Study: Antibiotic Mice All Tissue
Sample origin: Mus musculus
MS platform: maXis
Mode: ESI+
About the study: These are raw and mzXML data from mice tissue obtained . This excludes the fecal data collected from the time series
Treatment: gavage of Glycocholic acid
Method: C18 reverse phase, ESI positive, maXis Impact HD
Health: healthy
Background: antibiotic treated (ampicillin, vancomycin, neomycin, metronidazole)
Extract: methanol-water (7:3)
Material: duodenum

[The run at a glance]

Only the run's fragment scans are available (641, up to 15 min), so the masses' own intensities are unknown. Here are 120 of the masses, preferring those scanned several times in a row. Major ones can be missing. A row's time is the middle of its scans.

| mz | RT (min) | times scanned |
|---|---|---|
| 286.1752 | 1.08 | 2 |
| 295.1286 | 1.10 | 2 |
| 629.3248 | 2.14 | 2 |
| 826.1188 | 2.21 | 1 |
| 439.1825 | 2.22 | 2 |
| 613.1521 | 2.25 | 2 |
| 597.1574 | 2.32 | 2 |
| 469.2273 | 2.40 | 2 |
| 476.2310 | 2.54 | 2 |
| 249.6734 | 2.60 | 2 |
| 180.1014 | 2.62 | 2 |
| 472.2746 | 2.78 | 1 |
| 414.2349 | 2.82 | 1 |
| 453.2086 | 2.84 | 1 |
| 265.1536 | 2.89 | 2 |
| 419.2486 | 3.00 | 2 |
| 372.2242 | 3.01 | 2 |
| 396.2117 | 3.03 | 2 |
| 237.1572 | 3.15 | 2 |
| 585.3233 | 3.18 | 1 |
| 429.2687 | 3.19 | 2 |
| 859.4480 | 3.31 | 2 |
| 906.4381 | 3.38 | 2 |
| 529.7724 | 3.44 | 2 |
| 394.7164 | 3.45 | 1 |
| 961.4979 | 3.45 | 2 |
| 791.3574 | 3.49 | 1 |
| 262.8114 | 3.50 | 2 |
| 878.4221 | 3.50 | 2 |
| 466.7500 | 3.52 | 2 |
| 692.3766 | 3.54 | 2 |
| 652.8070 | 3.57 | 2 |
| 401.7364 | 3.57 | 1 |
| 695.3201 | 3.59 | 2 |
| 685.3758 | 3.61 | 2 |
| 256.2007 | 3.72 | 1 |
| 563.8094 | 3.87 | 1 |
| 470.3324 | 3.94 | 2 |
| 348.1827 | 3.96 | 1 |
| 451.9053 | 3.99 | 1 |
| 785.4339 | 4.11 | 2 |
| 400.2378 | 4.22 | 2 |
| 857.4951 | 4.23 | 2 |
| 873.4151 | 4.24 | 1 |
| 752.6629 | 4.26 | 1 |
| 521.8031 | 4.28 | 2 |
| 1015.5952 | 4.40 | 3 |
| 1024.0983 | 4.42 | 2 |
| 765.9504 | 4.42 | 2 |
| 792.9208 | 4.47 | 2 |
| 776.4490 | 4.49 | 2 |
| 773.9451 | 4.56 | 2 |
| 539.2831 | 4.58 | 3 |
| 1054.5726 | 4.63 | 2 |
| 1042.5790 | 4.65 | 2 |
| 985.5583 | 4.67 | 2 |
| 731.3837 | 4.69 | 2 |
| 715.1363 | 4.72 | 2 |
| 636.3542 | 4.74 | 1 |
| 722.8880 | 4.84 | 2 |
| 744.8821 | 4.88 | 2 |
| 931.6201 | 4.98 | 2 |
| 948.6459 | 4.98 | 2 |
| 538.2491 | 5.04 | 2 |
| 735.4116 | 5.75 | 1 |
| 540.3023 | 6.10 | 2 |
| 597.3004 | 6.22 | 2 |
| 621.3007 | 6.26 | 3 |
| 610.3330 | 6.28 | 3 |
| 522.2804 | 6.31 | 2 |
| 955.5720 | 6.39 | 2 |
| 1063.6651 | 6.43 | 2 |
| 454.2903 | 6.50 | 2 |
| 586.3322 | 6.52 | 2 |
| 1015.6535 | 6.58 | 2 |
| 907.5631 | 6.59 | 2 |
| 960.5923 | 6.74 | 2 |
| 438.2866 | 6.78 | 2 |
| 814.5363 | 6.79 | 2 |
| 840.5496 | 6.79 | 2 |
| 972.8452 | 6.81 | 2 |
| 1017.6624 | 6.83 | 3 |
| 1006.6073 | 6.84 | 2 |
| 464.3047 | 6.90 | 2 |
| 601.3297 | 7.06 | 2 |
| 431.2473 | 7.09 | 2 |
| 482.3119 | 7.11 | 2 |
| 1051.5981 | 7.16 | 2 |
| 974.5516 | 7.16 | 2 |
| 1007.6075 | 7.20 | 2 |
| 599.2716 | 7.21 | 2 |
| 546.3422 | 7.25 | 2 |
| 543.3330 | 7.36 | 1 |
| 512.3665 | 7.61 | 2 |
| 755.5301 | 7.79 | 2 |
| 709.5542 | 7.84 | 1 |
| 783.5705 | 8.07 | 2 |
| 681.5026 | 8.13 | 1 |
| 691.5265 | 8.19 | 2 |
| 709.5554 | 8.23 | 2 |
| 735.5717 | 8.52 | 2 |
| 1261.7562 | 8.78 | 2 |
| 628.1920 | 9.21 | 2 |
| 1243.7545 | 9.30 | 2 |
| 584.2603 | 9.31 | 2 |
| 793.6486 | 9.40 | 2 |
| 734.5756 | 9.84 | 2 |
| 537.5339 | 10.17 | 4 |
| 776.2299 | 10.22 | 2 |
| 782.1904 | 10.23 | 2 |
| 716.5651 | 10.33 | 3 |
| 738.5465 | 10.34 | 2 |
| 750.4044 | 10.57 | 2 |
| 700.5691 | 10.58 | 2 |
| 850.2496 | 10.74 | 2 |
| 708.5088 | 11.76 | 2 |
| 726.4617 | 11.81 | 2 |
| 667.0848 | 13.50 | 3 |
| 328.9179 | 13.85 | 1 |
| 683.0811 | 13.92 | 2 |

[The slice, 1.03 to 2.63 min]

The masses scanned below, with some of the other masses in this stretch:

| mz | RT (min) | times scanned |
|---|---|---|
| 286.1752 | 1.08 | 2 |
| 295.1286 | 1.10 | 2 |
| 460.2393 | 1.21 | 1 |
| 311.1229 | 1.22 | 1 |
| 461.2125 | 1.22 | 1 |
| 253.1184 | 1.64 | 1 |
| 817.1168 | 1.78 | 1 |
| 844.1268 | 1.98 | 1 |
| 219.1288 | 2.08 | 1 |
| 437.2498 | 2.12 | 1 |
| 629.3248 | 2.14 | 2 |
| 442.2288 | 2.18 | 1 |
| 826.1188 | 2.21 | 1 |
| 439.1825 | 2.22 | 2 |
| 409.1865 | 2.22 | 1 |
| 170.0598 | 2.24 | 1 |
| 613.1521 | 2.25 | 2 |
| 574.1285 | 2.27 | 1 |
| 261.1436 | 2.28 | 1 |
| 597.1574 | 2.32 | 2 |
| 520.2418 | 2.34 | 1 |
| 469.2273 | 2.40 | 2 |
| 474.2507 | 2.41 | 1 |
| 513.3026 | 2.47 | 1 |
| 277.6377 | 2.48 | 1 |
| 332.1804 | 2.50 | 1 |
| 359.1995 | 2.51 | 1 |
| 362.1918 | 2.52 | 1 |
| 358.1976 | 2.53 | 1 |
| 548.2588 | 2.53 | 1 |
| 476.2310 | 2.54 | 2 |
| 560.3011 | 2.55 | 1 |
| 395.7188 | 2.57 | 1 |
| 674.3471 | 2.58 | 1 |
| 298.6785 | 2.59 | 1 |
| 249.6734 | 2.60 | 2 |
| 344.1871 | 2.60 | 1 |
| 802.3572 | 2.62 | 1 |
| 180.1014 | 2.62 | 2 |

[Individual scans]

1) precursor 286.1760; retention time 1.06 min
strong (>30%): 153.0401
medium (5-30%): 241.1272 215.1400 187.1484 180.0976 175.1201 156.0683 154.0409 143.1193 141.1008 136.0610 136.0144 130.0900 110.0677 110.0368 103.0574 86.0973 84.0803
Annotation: Small ions: 86.0973 C5H12N+, 84.0803 C5H10N+.

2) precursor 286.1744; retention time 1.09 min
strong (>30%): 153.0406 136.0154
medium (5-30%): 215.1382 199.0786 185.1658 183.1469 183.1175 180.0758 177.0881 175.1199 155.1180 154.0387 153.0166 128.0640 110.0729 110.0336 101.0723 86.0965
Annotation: Small ions: 155.1180 C8H15N2O+, 110.0336 C4H4N3O+, 86.0965 C5H12N+.

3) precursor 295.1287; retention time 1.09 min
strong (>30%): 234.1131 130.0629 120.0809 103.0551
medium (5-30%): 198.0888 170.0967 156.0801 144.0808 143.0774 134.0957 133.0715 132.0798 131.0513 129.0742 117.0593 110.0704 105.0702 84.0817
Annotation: Ion formula probably C14H19N2O5+. Class: Carboxylic acids and derivatives.
Fragment ions:
  84.0817 = C5H10N+
  103.0551 = C8H7+ (C6H12N2O5 lost)
  105.0702 = C8H9+ (C6H10N2O5 lost)
  120.0809 = C8H10N+ (C6H9NO5 lost)
  132.0798 = C9H10N+ (C5H9NO5 lost)
  134.0957 = C9H12N+ (C5H7NO5 lost)
  144.0808 = C10H10N+ (C4H9NO5 lost)
  156.0801 = C11H10N+ (C3H9NO5 lost)
  170.0967 = C12H12N+ (C2H7NO5 lost)
  198.0888 = C13H12NO+
  234.1131 = C13H16NO3+ (CH3NO2 lost)

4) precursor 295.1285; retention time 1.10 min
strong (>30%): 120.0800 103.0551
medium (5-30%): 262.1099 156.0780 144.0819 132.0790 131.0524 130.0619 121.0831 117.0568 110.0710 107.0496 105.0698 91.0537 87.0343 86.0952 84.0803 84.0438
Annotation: C14H19N2O5+; most likely C14H18N2O5 as [M+H]+. No structure assigned. Class: Carboxylic acids and derivatives.
Fragment ions:
  84.0438 = C4H6NO+
  84.0803 = C5H10N+
  86.0952 = C5H12N+
  91.0537 = C7H7+
  103.0551 = C8H7+ (C6H12N2O5 lost)
  105.0698 = C8H9+ (C6H10N2O5 lost)
  107.0496 = C7H7O+ (C7H12N2O4 lost)
  120.0800 = C8H10N+ (C6H9NO5 lost)
  132.0790 = C9H10N+ (C5H9NO5 lost)

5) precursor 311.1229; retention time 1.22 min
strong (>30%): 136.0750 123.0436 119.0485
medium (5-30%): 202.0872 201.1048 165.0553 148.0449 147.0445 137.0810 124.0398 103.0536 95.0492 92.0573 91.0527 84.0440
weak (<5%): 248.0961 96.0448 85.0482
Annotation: [M+H]+ of C14H18N2O6, probably Glutamyltyrosine, NC(CCC(=O)NC(Cc1ccc(O)cc1)C(=O)O)C(=O)O. Class: Carboxylic acids and derivatives.
Possible structures for C14H18N2O6 [M+H]+ (probability):
  Glutamyltyrosine, NC(CCC(=O)NC(Cc1ccc(O)cc1)C(=O)O)C(=O)O 0.89
  not listed 0.11
Fragment ions:
  84.0440 = C4H6NO+
  91.0527 = C7H7+ benzyl/tropylium
  95.0492 = C6H7O+ (piece *c1ccc(O)cc1)
  96.0448 = C5H6NO+
  103.0536 = C8H7+
  119.0485 = C8H7O+ (C6H12N2O5 lost)
  123.0436 = C7H7O2+ (C7H12N2O4 lost)
  124.0398 = C6H6NO2+ (C8H13NO4 lost)
  136.0750 = C8H10NO+ tyrosine immonium
  147.0445 = C9H7O2+ (C5H12N2O4 lost)
  165.0553 = C9H9O3+ (piece *C(Cc1ccc(O)cc1)C(=O)O)

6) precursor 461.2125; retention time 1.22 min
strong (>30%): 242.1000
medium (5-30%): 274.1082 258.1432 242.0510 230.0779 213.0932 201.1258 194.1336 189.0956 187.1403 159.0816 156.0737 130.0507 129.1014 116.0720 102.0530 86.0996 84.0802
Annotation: Small ions: 84.0802 C5H10N+.

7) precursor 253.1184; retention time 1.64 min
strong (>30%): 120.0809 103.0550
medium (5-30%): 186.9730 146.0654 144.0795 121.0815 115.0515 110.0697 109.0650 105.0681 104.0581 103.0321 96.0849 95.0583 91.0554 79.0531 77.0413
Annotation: [M+H]+ of C12H16N2O4; probably H-Phe-Ser-OH, NC(Cc1ccccc1)C(=O)NC(CO)C(=O)O or a near isomer. Class: Carboxylic acids and derivatives.
Fragment ions:
  79.0531 = C6H7+ (C6H10N2O4 lost)
  103.0550 = C8H7+ (C4H10N2O4 lost)
  105.0681 = C8H9+ (C4H8N2O4 lost)
  109.0650 = C7H9O+ (C5H8N2O3 lost)
  120.0809 = C8H10N+ (C4H7NO4 lost)
  144.0795 = C10H10N+ (C2H7NO4 lost)

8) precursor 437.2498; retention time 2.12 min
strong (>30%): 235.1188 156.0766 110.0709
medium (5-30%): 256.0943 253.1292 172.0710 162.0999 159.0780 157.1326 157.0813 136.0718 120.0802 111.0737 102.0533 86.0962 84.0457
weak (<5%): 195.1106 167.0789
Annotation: C20H33N6O5+; most likely C20H32N6O5 as [M+H]+. No structure assigned. Class: Polypeptides.
Possible structures for C20H32N6O5 [M+H]+ (probability):
  CCC(C)C(NC(=O)C(C)N)C(=O)N1CCCC1C(=O)NC(Cc1cnc[nH]1)C(=O)O (in silico) 0.11
  CC(C)CC(NC(=O)C(C)N)C(=O)N1CCCC1C(=O)NC(Cc1cnc[nH]1)C(=O)O (in silico) 0.07
  not listed 0.82
Fragment ions:
  86.0962 = C5H12N+
  110.0709 = C5H8N3+
  120.0802 = C8H10N+
  136.0718 = C3H10N3O3+
  156.0766 = C6H10N3O2+
  157.1326 = C8H17N2O+
  172.0710 = C6H10N3O3+
  235.1188 = C11H15N4O2+
  253.1292 = C11H17N4O3+ (C9H16N2O2 lost)

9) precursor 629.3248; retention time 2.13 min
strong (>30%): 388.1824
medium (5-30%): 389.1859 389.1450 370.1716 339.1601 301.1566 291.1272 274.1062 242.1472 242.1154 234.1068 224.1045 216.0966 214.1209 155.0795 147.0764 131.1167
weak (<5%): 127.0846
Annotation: C26H45N8O10+; most likely C26H44N8O10 as [M+H]+. No structure assigned.
Fragment ions:
  131.1167 = C6H15N2O+
  147.0764 = C5H11N2O3+
  214.1209 = C14H16NO+

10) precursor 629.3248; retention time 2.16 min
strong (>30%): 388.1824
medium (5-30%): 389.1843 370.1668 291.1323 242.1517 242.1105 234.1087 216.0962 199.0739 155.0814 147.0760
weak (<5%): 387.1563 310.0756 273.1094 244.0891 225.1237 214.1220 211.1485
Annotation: C26H45N8O10+; most likely C26H44N8O10 as [M+H]+. No structure assigned.
Fragment ions:
  147.0760 = C5H11N2O3+
  155.0814 = C7H11N2O2+
  199.0739 = C13H11O2+
  214.1220 = C14H16NO+
  216.0962 = C8H14N3O4+
  225.1237 = C11H17N2O3+
  242.1517 = C16H20NO+
  387.1563 = C9H23N8O9+

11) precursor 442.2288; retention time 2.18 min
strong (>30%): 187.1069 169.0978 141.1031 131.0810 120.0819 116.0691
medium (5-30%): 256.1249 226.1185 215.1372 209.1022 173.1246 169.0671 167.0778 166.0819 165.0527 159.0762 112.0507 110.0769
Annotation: C19H32N5O7+; most likely C19H31N5O7 as [M+H]+. No structure assigned. Class: Polypeptides. A better scan would help confirm this.
Possible structures for C19H31N5O7 [M+H]+ (probability):
  CC(N)C(=O)NC(CO)C(=O)N1CCCC1C(=O)NC(C)C(=O)N1CCCC1C(=O)O (in silico) 0.08
  CC(NC(=O)C1CCCN1C(=O)C(C)NC(=O)C(N)CO)C(=O)N1CCCC1C(=O)O (in silico) 0.04
  not listed 0.88
Fragment ions:
  112.0507 = C4H6N3O+
  116.0691 = C5H10NO2+
  131.0810 = C5H11N2O2+
  159.0762 = C6H11N2O3+
  166.0819 = C4H12N3O4+
  169.0978 = C8H13N2O2+
  187.1069 = C8H15N2O3+
  215.1372 = C10H19N2O3+
  226.1185 = C10H16N3O3+
  256.1249 = C6H18N5O6+ (C13H14O lost)

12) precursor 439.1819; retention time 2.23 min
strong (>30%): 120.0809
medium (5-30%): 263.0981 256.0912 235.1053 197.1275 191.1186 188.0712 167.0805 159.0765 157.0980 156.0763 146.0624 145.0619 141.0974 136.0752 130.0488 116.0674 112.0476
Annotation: Small ions: 120.0809 C8H10N+.

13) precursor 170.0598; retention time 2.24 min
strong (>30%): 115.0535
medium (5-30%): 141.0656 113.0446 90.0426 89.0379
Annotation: Composition C11H8NO+; not identified further.
Fragment ions:
  89.0379 = C7H5+ (C4H3NO lost)
  115.0535 = C9H7+ (C2HNO lost)

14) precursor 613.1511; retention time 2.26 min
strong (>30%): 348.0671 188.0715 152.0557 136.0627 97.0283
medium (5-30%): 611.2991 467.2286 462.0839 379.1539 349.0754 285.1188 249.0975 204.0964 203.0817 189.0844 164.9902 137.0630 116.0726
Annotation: C20H26N10O11P+; most likely C20H25N10O11P as [M+H]+. No structure assigned. Class: Purine nucleotides.
Possible structures for C20H25N10O11P [M+H]+ (probability):
  Nc1nc2c(ncn2C2OC(COP(=O)(O)OC3C(CO)OC(n4cnc5c(N)ncnc54)C3O)C(O)C2O)c(=O)[nH]1 0.23
  Nc1nc2c(ncn2C2OC(CO)C(O)C2OP(=O)(O)OCC2OC(n3cnc4c(N)ncnc43)C(O)C2O)c(=O)[nH]1 0.16
  Nc1nc2c(ncn2C2OC(CO)C(OP(=O)(O)OCC3OC(n4cnc5c(N)ncnc54)C(O)C3O)C2O)c(=O)[nH]1 0.09
  COC1OC(n2cnc3c(N)ncnc32)C(O)C1OP(=O)(O)OCC1OC(n2cnc3c(=O)[nH]c(N)nc32)C(O)C1O 0.04
  N=C1N=C2C(N=CN2C2OC(CO)C(OP(=O)(O)OCC3OC(n4cnc5c(N)ncnc54)C(O)C3O)C2O)C(=O)N1 0.04
  not listed 0.44
Fragment ions:
  97.0283 = C5H5O2+

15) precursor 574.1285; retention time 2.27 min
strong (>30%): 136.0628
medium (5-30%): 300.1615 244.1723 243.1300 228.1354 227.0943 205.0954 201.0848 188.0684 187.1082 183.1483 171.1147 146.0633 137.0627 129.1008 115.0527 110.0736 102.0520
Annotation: Ion formula probably C19H25N7O12P+. A better scan would help confirm this.
Possible structures for C19H24N7O12P [M+H]+ (probability):
  Nc1ncnc2c1ncn2C1OC(CO)C(OP(=O)(O)OCC2OC(n3ccc(=O)[nH]c3=O)C(O)C2O)C1O 0.15
  Uridylyladenosine, Nc1ncnc2c1ncn2C1OC(COP(=O)(O)OC2C(CO)OC(n3ccc(=O)[nH]c3=O)C2O)C(O)C1O 0.06
  Nc1ncnc2c1ncn2C1OC(COP(=O)(O)OC2C(O)C(CO)OC2n2ccc(O)nc2=O)C(O)C1O 0.05
  not listed 0.74
Fragment ions:
  115.0527 = C9H7+
  129.1008 = C6H13N2O+
  171.1147 = C13H15+
  187.1082 = C8H15N2O3+

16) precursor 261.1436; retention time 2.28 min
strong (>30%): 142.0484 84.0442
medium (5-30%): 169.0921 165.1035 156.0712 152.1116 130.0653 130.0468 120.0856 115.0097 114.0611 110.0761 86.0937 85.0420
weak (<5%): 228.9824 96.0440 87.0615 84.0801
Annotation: C11H21N2O5+; most likely C11H20N2O5 as [M+H]+. No structure assigned. Class: Carboxylic acids and derivatives.
Possible structures for C11H20N2O5 [M+H]+ (probability):
  gamma-Glutamylleucine, CC(C)CC(NC(=O)CCC(N)C(=O)O)C(=O)O 0.13
  gamma-Glu-Ile, CCC(C)C(NC(=O)CCC(N)C(=O)O)C(=O)O 0.03
  not listed 0.84
Fragment ions:
  84.0442 = C4H6NO+ (C7H15NO4 lost)
  84.0801 = C5H10N+ (C6H11NO5 lost)
  96.0440 = C5H6NO+ (C6H15NO4 lost)
  130.0653 = C9H8N+
  142.0484 = C6H8NO3+ (C5H13NO2 lost)

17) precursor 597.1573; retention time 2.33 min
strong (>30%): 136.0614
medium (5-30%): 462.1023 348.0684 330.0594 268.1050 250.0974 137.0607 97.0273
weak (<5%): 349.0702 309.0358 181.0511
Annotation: [M+H]+ of C20H25N10O10P; a weak lead is Nc1ncnc2c1ncn2C1OC(COP(=O)(O)OC2C(CO)OC(n3cnc4c(N)ncnc43)C2O)C(O)C1O or something close to it. Class: Purine nucleotides.
Possible structures for C20H25N10O10P [M+H]+ (probability):
  Nc1ncnc2c1ncn2C1OC(COP(=O)(O)OC2C(CO)OC(n3cnc4c(N)ncnc43)C2O)C(O)C1O 0.21
  Nc1ncnc2c1ncn2C1OC(COP(=O)(O)OC2C(O)C(CO)OC2n2cnc3c(N)ncnc32)C(O)C1O 0.12
  not listed 0.67
Fragment ions:
  97.0273 = C5H5O2+
  136.0614 = C5H6N5+

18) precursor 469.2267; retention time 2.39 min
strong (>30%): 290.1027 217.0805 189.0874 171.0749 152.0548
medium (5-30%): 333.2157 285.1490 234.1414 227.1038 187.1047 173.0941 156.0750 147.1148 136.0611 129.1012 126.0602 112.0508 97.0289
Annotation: Small ions: 97.0289 C5H5O2+.

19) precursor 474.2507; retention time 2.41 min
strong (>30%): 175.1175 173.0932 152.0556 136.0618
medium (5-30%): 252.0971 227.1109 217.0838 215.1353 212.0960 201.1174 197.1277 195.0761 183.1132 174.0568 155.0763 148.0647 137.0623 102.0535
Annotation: Ion formula probably C20H36N5O8+. This spectrum alone may not be enough to confirm it.
Fragment ions:
  102.0535 = C4H8NO2+
  136.0618 = C5H6N5+
  175.1175 = C6H15N4O2+
  183.1132 = C9H15N2O2+
  195.0761 = C9H11N2O3+
  197.1277 = C10H17N2O2+
  217.0838 = C13H13O3+
  252.0971 = C11H14N3O4+

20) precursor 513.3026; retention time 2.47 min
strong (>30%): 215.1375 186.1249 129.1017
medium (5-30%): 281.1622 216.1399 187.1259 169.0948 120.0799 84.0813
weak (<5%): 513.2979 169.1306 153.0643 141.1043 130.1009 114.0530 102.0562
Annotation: C23H41N6O7+; most likely C23H40N6O7 as [M+H]+. No structure assigned.
Possible structures for C23H40N6O7 [M+H]+ (probability):
  CC(=O)NC(C)C(=O)NCC(=O)NC(CCCCN)C(=O)N1CCCC1C(=O)NC(C(=O)O)C(C)C (in silico) 0.13
  not listed 0.87
Fragment ions:
  84.0813 = C5H10N+
  120.0799 = C8H10N+
  129.1017 = C6H13N2O+
  153.0643 = C7H9N2O2+
  215.1375 = C10H19N2O3+
  513.2979 = precursor

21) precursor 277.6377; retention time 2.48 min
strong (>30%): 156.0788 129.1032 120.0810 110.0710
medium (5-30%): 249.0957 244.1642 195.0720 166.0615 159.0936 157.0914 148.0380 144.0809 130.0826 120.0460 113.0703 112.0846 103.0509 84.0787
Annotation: Unassigned.

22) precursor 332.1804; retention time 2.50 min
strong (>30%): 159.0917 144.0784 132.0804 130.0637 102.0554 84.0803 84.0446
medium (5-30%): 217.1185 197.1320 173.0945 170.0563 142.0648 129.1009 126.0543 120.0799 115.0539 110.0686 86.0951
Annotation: Ion formula probably C14H26N3O6+. A better scan would help confirm this.
Possible structures for C14H25N3O6 [M+H]+ (probability):
  Ala-Glu-Ile, CCC(C)C(NC(=O)C(CCC(=O)O)NC(=O)C(C)N)C(=O)O 0.09
  Glu-Ala-Leu, CC(C)CC(NC(=O)C(C)NC(=O)C(N)CCC(=O)O)C(=O)O 0.08
  Ile-Glu-Ala, CCC(C)C(N)C(=O)NC(CCC(=O)O)C(=O)NC(C)C(=O)O 0.03
  Glu-Ala-Ile, CCC(C)C(NC(=O)C(C)NC(=O)C(N)CCC(=O)O)C(=O)O 0.03
  not listed 0.77
Fragment ions:
  84.0446 = C4H6NO+
  84.0803 = C5H10N+
  86.0951 = C5H12N+
  102.0554 = C4H8NO2+
  115.0539 = C9H7+
  120.0799 = C8H10N+
  126.0543 = C6H8NO2+
  129.1009 = C6H13N2O+
  130.0637 = C9H8N+
  132.0804 = C9H10N+
  142.0648 = C10H8N+
  159.0917 = C10H11N2+
  173.0945 = C12H13O+
  217.1185 = C9H17N2O4+ (C5H9NO2 lost)

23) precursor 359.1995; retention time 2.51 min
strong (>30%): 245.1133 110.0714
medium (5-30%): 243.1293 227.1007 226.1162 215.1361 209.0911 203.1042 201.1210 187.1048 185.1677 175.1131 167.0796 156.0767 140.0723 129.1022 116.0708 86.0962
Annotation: Small ions: 116.0708 C5H10NO2+, 86.0962 C5H12N+.

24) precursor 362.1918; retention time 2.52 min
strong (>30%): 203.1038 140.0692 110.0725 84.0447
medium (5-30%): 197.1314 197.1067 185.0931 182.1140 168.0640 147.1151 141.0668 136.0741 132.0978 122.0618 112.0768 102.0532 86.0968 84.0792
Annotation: Small ions: 102.0532 C4H8NO2+, 86.0968 C5H12N+, 84.0792 C5H10N+, 84.0447 C4H6NO+.

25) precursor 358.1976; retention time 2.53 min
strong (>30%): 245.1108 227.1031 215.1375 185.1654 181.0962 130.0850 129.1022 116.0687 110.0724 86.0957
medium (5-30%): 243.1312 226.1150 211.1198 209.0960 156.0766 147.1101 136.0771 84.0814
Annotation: Ion formula probably C16H28N3O6+. This spectrum alone may not be enough to confirm it.
Fragment ions:
  84.0814 = C5H10N+
  86.0957 = C5H12N+
  116.0687 = C5H10NO2+
  129.1022 = C6H13N2O+
  130.0850 = C6H12NO2+
  156.0766 = C6H10N3O2+
  181.0962 = C9H13N2O2+ (C7H15NO4 lost)
  185.1654 = C10H21N2O+ (C6H7NO5 lost)
  209.0960 = C15H13O+
  215.1375 = C10H19N2O3+ (C6H9NO3 lost)
  227.1031 = C10H15N2O4+ (C6H13NO2 lost)
  243.1312 = C11H19N2O4+ (C5H9NO2 lost)
  245.1108 = C10H17N2O5+ (C6H11NO lost)

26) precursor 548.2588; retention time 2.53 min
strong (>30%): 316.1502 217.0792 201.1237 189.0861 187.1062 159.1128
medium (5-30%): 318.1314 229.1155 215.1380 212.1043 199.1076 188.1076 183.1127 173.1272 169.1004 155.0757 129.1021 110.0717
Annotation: Small ions: 169.1004 C13H13+.

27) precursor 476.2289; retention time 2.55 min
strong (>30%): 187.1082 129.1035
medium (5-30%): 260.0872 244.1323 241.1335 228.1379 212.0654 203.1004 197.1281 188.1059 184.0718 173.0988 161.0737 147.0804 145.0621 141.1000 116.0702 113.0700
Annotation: Small ions: 116.0702 C5H10NO2+.

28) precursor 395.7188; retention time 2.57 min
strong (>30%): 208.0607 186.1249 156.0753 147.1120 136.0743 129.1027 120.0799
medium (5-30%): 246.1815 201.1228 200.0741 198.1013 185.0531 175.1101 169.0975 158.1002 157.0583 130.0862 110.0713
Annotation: Small ions: 129.1027 C6H13N2O+, 120.0799 C8H10N+.

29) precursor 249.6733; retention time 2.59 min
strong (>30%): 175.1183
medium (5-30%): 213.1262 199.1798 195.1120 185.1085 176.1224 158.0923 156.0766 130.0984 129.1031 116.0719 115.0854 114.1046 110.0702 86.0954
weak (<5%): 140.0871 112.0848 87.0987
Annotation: Not annotated.

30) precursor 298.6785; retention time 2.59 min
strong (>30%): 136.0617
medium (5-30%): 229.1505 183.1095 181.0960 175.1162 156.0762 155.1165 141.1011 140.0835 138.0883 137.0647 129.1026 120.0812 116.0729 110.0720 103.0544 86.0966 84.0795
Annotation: Small ions: 86.0966 C5H12N+, 84.0795 C5H10N+.

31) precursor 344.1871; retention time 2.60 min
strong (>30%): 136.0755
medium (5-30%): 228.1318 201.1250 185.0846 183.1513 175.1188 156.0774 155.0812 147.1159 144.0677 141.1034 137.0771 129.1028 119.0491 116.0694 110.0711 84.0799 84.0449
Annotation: Small ions: 147.1159 C11H15+, 129.1028 C6H13N2O+, 116.0694 C5H10NO2+, 84.0799 C5H10N+, 84.0449 C4H6NO+.

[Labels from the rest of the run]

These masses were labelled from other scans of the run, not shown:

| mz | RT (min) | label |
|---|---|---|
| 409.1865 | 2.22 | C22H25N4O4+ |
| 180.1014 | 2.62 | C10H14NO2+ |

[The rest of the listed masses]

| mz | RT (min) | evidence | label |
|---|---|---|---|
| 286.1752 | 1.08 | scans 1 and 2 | no label |
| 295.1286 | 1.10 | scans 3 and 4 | probably C14H18N2O5 [M+H]+ |
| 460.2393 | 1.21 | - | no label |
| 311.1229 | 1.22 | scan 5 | likely Glutamyltyrosine, C14H18N2O6 [M+H]+ |
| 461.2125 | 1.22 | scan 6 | no label |
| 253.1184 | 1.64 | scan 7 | likely H-Phe-Ser-OH or an isomer, C12H16N2O4 [M+H]+ |
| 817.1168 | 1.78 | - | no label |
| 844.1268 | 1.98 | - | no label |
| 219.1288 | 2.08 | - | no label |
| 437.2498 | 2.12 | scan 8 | probably C20H32N6O5 [M+H]+ |
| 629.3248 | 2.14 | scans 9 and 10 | probably C26H44N8O10 [M+H]+ |
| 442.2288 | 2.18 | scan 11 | probably C19H31N5O7 [M+H]+ |
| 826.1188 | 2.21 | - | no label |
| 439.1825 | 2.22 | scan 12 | no label |
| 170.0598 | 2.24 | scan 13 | C11H8NO+ |
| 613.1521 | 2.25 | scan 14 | probably C20H25N10O11P [M+H]+ |
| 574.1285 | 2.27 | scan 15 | tentatively C19H25N7O12P+ |
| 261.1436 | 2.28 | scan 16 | probably C11H20N2O5 [M+H]+ |
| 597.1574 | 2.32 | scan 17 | tentatively Nc1ncnc2c1ncn2C1OC(COP(=O)(O)OC2C(CO)OC(n3cnc4c(N)ncnc43)C2O)C(O)C1O or an isomer, C20H25N10O10P [M+H]+ |
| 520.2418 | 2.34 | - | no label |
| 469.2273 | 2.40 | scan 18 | no label |
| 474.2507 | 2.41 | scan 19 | tentatively C20H36N5O8+ |
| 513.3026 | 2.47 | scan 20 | probably C23H40N6O7 [M+H]+ |
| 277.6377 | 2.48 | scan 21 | no label |
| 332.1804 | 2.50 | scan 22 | tentatively C14H26N3O6+ |
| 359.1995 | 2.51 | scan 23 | no label |
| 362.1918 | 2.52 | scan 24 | no label |
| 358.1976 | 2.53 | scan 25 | tentatively C16H28N3O6+ |
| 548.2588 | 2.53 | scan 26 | no label |
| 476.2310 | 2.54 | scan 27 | no label |
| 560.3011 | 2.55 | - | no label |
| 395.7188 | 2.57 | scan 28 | no label |
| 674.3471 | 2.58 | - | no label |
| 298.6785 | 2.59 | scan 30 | no label |
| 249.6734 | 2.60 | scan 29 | no label |
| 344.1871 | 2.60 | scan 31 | no label |
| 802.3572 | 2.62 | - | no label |